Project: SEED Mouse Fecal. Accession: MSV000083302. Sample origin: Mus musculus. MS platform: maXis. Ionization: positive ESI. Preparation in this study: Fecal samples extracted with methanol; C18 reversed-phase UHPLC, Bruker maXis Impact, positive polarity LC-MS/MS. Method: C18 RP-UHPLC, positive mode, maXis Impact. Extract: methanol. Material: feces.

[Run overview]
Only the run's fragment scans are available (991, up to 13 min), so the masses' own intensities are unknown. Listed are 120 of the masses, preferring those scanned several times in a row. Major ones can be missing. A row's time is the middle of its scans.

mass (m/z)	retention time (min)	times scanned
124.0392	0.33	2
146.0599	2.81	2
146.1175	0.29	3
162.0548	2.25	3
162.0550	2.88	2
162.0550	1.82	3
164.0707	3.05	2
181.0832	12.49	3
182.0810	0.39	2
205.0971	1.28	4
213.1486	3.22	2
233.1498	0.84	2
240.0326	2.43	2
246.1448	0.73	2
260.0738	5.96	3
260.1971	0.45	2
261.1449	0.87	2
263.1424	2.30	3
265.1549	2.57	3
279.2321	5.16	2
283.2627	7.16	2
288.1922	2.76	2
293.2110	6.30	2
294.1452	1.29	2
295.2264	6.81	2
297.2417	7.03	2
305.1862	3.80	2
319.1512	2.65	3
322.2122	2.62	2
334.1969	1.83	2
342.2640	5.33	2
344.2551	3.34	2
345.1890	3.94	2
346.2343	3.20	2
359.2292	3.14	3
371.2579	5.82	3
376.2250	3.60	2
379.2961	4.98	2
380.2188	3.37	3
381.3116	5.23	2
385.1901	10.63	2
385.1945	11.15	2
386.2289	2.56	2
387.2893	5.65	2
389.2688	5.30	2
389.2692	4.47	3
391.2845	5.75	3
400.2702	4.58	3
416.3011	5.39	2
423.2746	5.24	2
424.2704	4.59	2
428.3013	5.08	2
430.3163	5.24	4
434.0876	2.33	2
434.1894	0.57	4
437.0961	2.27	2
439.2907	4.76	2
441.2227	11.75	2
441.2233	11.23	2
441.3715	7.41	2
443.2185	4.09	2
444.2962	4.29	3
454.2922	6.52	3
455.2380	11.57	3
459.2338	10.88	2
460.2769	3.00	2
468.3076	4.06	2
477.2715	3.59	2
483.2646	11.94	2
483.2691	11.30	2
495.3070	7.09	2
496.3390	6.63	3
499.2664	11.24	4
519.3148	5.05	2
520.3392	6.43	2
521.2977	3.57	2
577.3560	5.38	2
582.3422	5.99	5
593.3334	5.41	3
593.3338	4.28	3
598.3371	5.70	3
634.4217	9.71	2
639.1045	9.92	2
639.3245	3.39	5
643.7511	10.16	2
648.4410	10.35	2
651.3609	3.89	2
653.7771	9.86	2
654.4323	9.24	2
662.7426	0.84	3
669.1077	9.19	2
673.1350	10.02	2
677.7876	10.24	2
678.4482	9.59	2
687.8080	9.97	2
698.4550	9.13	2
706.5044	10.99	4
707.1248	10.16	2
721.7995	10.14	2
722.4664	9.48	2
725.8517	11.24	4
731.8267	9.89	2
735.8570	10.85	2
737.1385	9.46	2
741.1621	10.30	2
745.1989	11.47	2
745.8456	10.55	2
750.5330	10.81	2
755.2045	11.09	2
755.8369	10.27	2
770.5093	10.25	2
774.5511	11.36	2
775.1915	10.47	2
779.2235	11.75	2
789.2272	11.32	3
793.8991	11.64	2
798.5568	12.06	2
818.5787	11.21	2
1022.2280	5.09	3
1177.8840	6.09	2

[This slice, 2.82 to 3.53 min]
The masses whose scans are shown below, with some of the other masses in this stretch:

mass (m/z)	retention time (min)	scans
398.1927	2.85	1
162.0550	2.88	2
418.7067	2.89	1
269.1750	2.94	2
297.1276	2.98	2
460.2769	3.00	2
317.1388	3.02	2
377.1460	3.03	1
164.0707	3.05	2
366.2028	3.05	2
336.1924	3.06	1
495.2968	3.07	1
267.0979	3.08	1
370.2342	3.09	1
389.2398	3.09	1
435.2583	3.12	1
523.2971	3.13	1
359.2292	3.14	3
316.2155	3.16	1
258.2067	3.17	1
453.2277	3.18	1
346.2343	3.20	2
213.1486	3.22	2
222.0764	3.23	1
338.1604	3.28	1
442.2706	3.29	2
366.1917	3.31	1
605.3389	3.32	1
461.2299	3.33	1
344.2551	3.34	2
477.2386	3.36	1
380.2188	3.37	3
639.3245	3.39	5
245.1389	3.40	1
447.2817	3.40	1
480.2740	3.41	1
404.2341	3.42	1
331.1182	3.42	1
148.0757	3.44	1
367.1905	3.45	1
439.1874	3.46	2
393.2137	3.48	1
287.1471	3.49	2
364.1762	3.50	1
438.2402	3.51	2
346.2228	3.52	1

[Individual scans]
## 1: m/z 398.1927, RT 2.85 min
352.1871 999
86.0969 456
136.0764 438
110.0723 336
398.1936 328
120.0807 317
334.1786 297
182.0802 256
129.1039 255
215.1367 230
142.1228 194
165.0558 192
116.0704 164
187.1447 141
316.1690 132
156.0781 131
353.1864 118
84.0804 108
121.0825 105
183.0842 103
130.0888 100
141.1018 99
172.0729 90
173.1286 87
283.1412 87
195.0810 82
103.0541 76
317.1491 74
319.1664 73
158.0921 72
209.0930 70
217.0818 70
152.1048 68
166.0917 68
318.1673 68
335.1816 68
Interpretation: Losses from the precursor: CH2O2 to 352.1871. Fragments with one fitting formula: 158.0921 C6H12N3O2+, 142.1228 C8H16NO+, 136.0764 C8H10NO+, 120.0807 C8H10N+, 116.0704 C5H10NO2+, 103.0541 C8H7+, 86.0969 C5H12N+, 84.0804 C5H10N+. Often a marker: 136.0764 (tyrosine immonium), 120.0807 (phenylalanine immonium), 86.0969 (leucine or isoleucine immonium); isomers are possible.

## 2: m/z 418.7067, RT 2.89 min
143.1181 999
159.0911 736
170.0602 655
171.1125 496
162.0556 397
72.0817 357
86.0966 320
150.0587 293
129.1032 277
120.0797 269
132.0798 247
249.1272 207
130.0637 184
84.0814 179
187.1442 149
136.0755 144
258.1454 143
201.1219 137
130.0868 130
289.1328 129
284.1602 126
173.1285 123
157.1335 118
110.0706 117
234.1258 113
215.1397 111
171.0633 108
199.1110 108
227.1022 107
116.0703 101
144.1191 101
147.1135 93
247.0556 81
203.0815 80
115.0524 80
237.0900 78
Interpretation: Fragments with one fitting formula: 159.0911 C10H11N2+, 157.1335 C8H17N2O+, 143.1181 C7H15N2O+, 132.0798 C9H10N+, 130.0868 C6H12NO2+, 116.0703 C5H10NO2+, 110.0706 C5H8N3+, 86.0966 C5H12N+, 84.0814 C5H10N+. Often a marker: 159.0911 (tryptophan immonium), 86.0966 (leucine or isoleucine immonium), 84.0814 (lysine or pipecolate immonium); isomers are possible.

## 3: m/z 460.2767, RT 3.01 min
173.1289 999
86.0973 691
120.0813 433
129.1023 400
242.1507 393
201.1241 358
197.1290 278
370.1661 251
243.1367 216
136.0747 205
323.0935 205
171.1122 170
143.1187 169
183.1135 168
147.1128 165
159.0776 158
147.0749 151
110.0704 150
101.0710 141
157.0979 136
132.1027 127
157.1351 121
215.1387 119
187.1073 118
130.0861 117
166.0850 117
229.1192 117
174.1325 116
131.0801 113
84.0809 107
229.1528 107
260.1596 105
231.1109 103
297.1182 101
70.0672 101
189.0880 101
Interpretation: C20H38N5O7+; most likely C20H37N5O7 as [M+H]+. No structure assigned. This scan alone may not settle the call.
Annotated peaks: 84.0809: C5H10N+; 86.0973: C5H12N+; 101.0710: C4H9N2O+; 110.0704: C5H8N3+; 120.0813: C8H10N+; 129.1023: C6H13N2O+; 130.0861: C6H12NO2+; 132.1027: C6H14NO2+; 136.0747: C8H10NO+; 143.1187: C7H15N2O+; 147.1128: C6H15N2O2+; 157.0979: C7H13N2O2+; 166.0850: C7H10N4O+•; 171.1122: C8H15N2O2+; 173.1289: C8H17N2O2+; 183.1135: C9H15N2O2+; 187.1073: C8H15N2O3+; 197.1290: C10H17N2O2+; 201.1241: C9H17N2O3+; 215.1387: C10H19N2O3+; 229.1192: C10H17N2O4+; 242.1507: C11H20N3O3+; 260.1596: C11H22N3O4+

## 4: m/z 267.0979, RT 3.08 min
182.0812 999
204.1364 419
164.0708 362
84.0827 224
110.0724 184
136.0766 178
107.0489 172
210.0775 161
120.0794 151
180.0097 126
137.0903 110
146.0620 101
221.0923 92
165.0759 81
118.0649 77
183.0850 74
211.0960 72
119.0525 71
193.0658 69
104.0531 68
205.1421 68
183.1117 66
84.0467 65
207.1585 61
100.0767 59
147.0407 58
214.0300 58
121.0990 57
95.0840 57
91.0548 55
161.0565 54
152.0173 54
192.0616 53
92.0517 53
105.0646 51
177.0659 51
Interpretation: C12H15N2O5+; most likely C12H14N2O5 as [M+H]+. No structure assigned. Class: Carboxylic acids and derivatives.
Annotated peaks: 91.0548: C7H7+ (loss of C5H8N2O5); 107.0489: C7H7O+ (loss of C5H8N2O4); 118.0649: C8H8N+ (loss of C4H7NO5); 147.0407: C4H7N2O4+ (loss of C8H8O); 161.0565: C5H9N2O4+ (loss of C7H6O); 164.0708: C9H10NO2+ (loss of C3H5NO3); 177.0659: C9H9N2O2+ (loss of C3H6O3); 182.0812: C9H12NO3+ (loss of C3H3NO2); 183.1117: C9H15N2O2+ (loss of C3O3); 211.0960: C11H15O4+ (loss of CN2O); 221.0923: C11H13N2O3+ (loss of CH2O2)

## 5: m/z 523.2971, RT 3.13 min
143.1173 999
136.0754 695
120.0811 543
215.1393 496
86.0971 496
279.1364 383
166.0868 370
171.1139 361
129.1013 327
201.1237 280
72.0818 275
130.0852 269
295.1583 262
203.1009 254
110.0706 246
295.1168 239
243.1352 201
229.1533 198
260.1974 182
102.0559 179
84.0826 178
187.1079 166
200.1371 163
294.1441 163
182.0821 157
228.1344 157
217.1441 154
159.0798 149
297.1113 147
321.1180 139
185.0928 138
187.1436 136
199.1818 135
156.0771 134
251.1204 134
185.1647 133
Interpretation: Fragments with one fitting formula: 166.0868 C9H12NO2+, 120.0811 C8H10N+, 110.0706 C5H8N3+, 86.0971 C5H12N+. Often a marker: 120.0811 (phenylalanine immonium), 110.0706 (histidine immonium), 86.0971 (leucine or isoleucine immonium); isomers are possible.

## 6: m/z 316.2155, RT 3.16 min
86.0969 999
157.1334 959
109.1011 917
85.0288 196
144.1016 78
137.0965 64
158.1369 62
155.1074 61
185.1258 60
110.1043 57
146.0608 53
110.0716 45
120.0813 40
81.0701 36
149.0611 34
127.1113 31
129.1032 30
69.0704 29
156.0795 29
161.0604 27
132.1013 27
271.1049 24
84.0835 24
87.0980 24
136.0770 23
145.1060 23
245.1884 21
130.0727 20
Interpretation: Fragments with one fitting formula: 137.0965 C9H13O+, 109.1011 C8H13+, 86.0969 C5H12N+, 85.0288 C4H5O2+. Often a marker: 86.0969 (leucine or isoleucine immonium); isomers are possible.

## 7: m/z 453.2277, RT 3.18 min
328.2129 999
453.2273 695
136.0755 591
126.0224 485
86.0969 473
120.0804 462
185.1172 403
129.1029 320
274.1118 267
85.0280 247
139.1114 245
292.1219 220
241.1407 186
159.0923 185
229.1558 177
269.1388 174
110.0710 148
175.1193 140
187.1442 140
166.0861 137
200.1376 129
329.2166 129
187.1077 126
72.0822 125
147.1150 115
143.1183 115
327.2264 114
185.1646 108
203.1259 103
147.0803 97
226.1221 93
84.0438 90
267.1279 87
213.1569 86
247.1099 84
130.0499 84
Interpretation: Fragments with one fitting formula: 143.1183 C7H15N2O+, 130.0499 C5H8NO3+, 129.1029 C6H13N2O+, 120.0804 C8H10N+, 110.0710 C5H8N3+, 86.0969 C5H12N+, 85.0280 C4H5O2+, 84.0438 C4H6NO+. Often a marker: 120.0804 (phenylalanine immonium), 86.0969 (leucine or isoleucine immonium); isomers are possible.

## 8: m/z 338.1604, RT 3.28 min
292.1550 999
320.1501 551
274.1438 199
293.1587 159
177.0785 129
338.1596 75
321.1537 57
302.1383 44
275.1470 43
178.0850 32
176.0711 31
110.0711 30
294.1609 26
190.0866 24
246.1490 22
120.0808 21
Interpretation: Losses from the precursor: H2O to 320.1501, CH2O2 to 292.1550, CH2O2 + H2O to 274.1438.

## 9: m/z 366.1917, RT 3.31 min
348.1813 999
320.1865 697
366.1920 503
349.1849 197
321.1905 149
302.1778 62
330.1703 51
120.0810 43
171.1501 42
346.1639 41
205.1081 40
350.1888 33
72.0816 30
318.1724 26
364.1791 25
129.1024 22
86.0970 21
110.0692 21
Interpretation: Ion formula probably C19H28NO6+.
Annotated peaks: 120.0810: C8H10N+; 320.1865: C18H26NO4+ (loss of CH2O2); 330.1703: C19H24NO4+ (loss of 2 H2O); 348.1813: C19H26NO5+ (loss of H2O); 366.1920: precursor
Ranked candidates for C19H27NO6 [M+H]+: Harzianic acid, CCCC=CC=CC(O)=C1C(=O)C(CC(O)(C(=O)O)C(C)C)N(C)C1=O, p=0.44; other, p=0.56

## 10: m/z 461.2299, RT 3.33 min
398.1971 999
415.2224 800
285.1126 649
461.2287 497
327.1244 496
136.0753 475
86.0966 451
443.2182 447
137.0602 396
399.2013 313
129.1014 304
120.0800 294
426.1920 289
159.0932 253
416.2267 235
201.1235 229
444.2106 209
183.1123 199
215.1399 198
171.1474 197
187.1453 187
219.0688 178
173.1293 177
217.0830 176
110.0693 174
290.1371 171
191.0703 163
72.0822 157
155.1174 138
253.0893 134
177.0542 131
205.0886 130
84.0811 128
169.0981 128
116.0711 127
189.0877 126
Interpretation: Losses from the precursor: H2O to 443.2182, H2O + NH3 to 426.1920. Fragments with one fitting formula: 137.0602 C8H9O2+, 120.0800 C8H10N+, 116.0711 C5H10NO2+, 86.0966 C5H12N+, 84.0811 C5H10N+. Often a marker: 120.0800 (phenylalanine immonium), 86.0966 (leucine or isoleucine immonium); isomers are possible.

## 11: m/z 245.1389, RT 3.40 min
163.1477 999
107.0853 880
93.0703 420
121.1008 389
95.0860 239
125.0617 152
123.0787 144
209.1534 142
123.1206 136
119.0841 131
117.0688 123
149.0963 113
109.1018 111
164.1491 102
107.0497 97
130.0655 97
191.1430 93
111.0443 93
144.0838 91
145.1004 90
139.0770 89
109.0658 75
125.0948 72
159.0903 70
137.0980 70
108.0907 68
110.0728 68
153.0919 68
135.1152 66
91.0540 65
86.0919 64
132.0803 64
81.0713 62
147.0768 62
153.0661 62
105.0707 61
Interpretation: Ion formula probably C12H21O5+. Another ion of the same compound would help confirm this.
Annotated peaks: 91.0540: C7H7+; 93.0703: C7H9+ (loss of C5H12O5); 95.0860: C7H11+ (loss of C5H10O5); 105.0707: C8H9+; 107.0497: C7H7O+; 107.0853: C8H11+ (loss of C4H10O5); 109.1018: C8H13+ (loss of C4H8O5); 111.0443: C6H7O2+ (loss of C6H14O3); 117.0688: C9H9+; 121.1008: C9H13+ (loss of C3H8O5); 145.1004: C11H13+; 149.0963: C10H13O+; 153.0919: C9H13O2+ (loss of C3H8O3)

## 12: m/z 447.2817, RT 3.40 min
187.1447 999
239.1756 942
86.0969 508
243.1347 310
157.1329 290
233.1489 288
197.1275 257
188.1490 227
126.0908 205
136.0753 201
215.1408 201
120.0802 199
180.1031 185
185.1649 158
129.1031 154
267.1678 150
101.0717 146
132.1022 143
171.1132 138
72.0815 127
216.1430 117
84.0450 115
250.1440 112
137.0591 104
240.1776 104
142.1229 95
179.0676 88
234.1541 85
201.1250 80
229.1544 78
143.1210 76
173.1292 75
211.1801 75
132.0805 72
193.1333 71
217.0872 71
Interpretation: Ranked ion formulas (unconfirmed): C20H39N4O7+, score 0.08. Fragments with one fitting formula: 142.1229 C8H16NO+, 132.1022 C6H14NO2+, 132.0805 C9H10N+, 120.0802 C8H10N+, 101.0717 C4H9N2O+, 86.0969 C5H12N+, 84.0450 C4H6NO+, 72.0815 C4H10N+. Often a marker: 120.0802 (phenylalanine immonium), 86.0969 (leucine or isoleucine immonium); isomers are possible.

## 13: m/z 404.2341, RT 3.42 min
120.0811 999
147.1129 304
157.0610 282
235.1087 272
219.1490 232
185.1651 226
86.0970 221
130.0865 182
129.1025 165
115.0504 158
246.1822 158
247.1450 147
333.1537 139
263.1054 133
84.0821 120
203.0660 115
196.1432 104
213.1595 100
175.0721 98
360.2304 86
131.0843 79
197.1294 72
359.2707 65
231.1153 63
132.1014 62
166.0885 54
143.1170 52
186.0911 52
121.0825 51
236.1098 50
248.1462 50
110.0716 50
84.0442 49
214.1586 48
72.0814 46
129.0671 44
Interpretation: Fragments with one fitting formula: 147.1129 C6H15N2O2+, 130.0865 C6H12NO2+, 129.1025 C6H13N2O+, 120.0811 C8H10N+, 115.0504 C4H7N2O2+, 86.0970 C5H12N+. Often a marker: 120.0811 (phenylalanine immonium), 86.0970 (leucine or isoleucine immonium); isomers are possible.

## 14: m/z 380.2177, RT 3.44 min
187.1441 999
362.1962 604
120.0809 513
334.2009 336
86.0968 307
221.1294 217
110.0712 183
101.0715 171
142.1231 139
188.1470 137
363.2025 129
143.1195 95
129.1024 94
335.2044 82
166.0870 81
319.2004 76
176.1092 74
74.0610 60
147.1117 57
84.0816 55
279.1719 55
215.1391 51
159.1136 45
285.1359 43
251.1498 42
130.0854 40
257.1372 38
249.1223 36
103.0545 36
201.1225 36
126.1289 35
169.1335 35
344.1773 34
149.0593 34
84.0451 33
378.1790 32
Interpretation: [M+H]+ of C19H29N3O5; a weak lead is Thr-Leu-Phe, CC(C)CC(NC(=O)C(N)C(C)O)C(=O)NC(Cc1ccccc1)C(=O)O or something close to it. Class: Polypeptides.
Annotated peaks: 74.0610: C3H8NO+; 84.0816: C5H10N+; 86.0968: C5H12N+; 101.0715: C4H9N2O+; 110.0712: C5H8N3+; 120.0809: C8H10N+; 129.1024: C6H13N2O+; 130.0854: C6H12NO2+; 142.1231: C8H16NO+; 147.1117: C6H15N2O2+; 159.1136: C7H15N2O2+; 166.0870: C9H12NO2+; 187.1441: C9H19N2O2+ (loss of C10H11NO3); 215.1391: C10H19N2O3+ (loss of C9H11NO2); 221.1294: C12H17N2O2+ (loss of C7H13NO3); 319.2004: C18H27N2O3+ (loss of CH3NO2)
Ranked candidates for C19H29N3O5 [M+H]+: Thr-Leu-Phe, CC(C)CC(NC(=O)C(N)C(C)O)C(=O)NC(Cc1ccccc1)C(=O)O, p=0.09; Thr-Phe-Leu, CC(C)CC(NC(=O)C(Cc1ccccc1)NC(=O)C(N)C(C)O)C(=O)O, p=0.06; Thr-Phe-Ile, CCC(C)C(NC(=O)C(Cc1ccccc1)NC(=O)C(N)C(C)O)C(=O)O, p=0.04; Thr-Ile-Phe, CCC(C)C(NC(=O)C(N)C(C)O)C(=O)NC(Cc1ccccc1)C(=O)O, p=0.04; other, p=0.77

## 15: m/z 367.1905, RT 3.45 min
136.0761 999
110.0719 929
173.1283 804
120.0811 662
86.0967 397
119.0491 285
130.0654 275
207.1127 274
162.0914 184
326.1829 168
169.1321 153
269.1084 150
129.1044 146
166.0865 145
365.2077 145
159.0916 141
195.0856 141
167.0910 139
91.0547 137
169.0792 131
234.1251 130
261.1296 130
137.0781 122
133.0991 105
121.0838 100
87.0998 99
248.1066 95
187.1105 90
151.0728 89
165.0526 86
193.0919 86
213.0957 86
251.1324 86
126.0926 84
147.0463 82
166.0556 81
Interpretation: Fragments with one fitting formula: 159.0916 C10H11N2+, 136.0761 C8H10NO+, 130.0654 C9H8N+, 120.0811 C8H10N+, 91.0547 C7H7+, 86.0967 C5H12N+. Often a marker: 136.0761 (tyrosine immonium), 130.0654 (indole methylene), 120.0811 (phenylalanine immonium); isomers are possible.

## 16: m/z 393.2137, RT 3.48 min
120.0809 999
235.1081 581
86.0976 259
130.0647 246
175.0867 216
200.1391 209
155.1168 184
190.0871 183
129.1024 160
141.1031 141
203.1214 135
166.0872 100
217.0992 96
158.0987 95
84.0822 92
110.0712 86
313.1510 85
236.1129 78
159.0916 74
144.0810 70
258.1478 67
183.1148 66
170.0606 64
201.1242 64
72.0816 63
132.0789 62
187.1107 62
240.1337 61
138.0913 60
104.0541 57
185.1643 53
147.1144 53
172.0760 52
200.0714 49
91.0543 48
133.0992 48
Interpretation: [M+H]+ of C19H28N4O5; a weak lead is Leu-Asn-Phe, CC(C)CC(N)C(=O)NC(CC(N)=O)C(=O)NC(Cc1ccccc1)C(=O)O or something close to it. Class: Polypeptides.
Annotated peaks: 72.0816: C4H10N+; 91.0543: C7H7+; 110.0712: C5H8N3+; 120.0809: C8H10N+; 129.1024: C6H13N2O+; 130.0647: C9H8N+; 138.0913: C8H12NO+; 141.1031: C7H13N2O+; 144.0810: C10H10N+; 155.1168: C8H15N2O+; 159.0916: C10H11N2+; 170.0606: C11H8NO+; 172.0760: C11H10NO+; 175.0867: C10H11N2O+; 185.1643: C10H21N2O+; 187.1107: C13H15O+; 190.0871: C11H12NO2+; 200.0714: C12H10NO2+ (loss of C7H19N3O3); 200.1391: C9H18N3O2+ (loss of C10H11NO3); 201.1242: C9H17N2O3+ (loss of C10H12N2O2); 235.1081: C12H15N2O3+ (loss of C7H14N2O2); 240.1337: C11H18N3O3+ (loss of C8H11NO2); 258.1478: C16H20NO2+ (loss of C3H9N3O3); 313.1510: C13H21N4O5+ (loss of C6H8)

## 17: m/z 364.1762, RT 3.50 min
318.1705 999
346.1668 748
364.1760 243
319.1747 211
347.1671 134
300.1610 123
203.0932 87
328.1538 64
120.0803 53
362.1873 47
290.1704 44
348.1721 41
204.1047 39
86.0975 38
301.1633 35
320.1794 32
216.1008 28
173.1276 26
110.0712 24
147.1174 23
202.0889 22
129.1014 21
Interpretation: Losses from the precursor: H2O to 346.1668, CH2O2 to 318.1705, CH2O2 + H2O to 300.1610. Fragments with one fitting formula: 120.0803 C8H10N+.

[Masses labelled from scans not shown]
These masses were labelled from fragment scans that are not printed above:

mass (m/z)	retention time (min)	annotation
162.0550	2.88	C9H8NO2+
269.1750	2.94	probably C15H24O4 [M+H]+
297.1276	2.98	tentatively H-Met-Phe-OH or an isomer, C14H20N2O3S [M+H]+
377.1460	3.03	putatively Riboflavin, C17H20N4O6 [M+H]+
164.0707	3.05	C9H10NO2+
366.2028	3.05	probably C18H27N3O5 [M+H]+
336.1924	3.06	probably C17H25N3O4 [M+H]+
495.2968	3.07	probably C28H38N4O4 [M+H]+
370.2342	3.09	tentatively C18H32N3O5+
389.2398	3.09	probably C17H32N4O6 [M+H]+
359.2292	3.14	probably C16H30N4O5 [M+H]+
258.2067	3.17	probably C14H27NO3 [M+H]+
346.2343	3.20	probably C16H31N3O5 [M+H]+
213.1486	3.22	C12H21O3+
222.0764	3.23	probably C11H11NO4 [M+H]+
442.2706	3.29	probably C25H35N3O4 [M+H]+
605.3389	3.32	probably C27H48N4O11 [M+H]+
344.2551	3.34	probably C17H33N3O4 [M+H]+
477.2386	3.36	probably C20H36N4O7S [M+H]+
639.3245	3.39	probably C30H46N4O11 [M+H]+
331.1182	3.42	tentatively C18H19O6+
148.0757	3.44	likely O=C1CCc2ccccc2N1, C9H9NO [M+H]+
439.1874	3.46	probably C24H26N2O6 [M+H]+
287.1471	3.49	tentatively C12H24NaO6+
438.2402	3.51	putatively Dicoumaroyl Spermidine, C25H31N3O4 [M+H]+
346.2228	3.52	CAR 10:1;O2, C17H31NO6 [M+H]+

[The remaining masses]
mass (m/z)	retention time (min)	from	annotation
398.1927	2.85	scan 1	no label
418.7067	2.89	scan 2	no label
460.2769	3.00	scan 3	probably C20H37N5O7 [M+H]+
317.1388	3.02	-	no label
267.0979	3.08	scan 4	probably C12H14N2O5 [M+H]+
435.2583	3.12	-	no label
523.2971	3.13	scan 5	no label
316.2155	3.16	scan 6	no label
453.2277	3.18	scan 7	no label
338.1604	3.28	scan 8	no label
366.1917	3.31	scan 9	tentatively C19H28NO6+
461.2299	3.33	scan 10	no label
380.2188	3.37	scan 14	tentatively Thr-Leu-Phe or an isomer, C19H29N3O5 [M+H]+
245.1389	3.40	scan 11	tentatively C12H21O5+
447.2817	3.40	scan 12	no label
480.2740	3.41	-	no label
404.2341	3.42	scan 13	no label
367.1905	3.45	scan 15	no label
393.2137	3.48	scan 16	tentatively Leu-Asn-Phe or an isomer, C19H28N4O5 [M+H]+
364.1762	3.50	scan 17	no label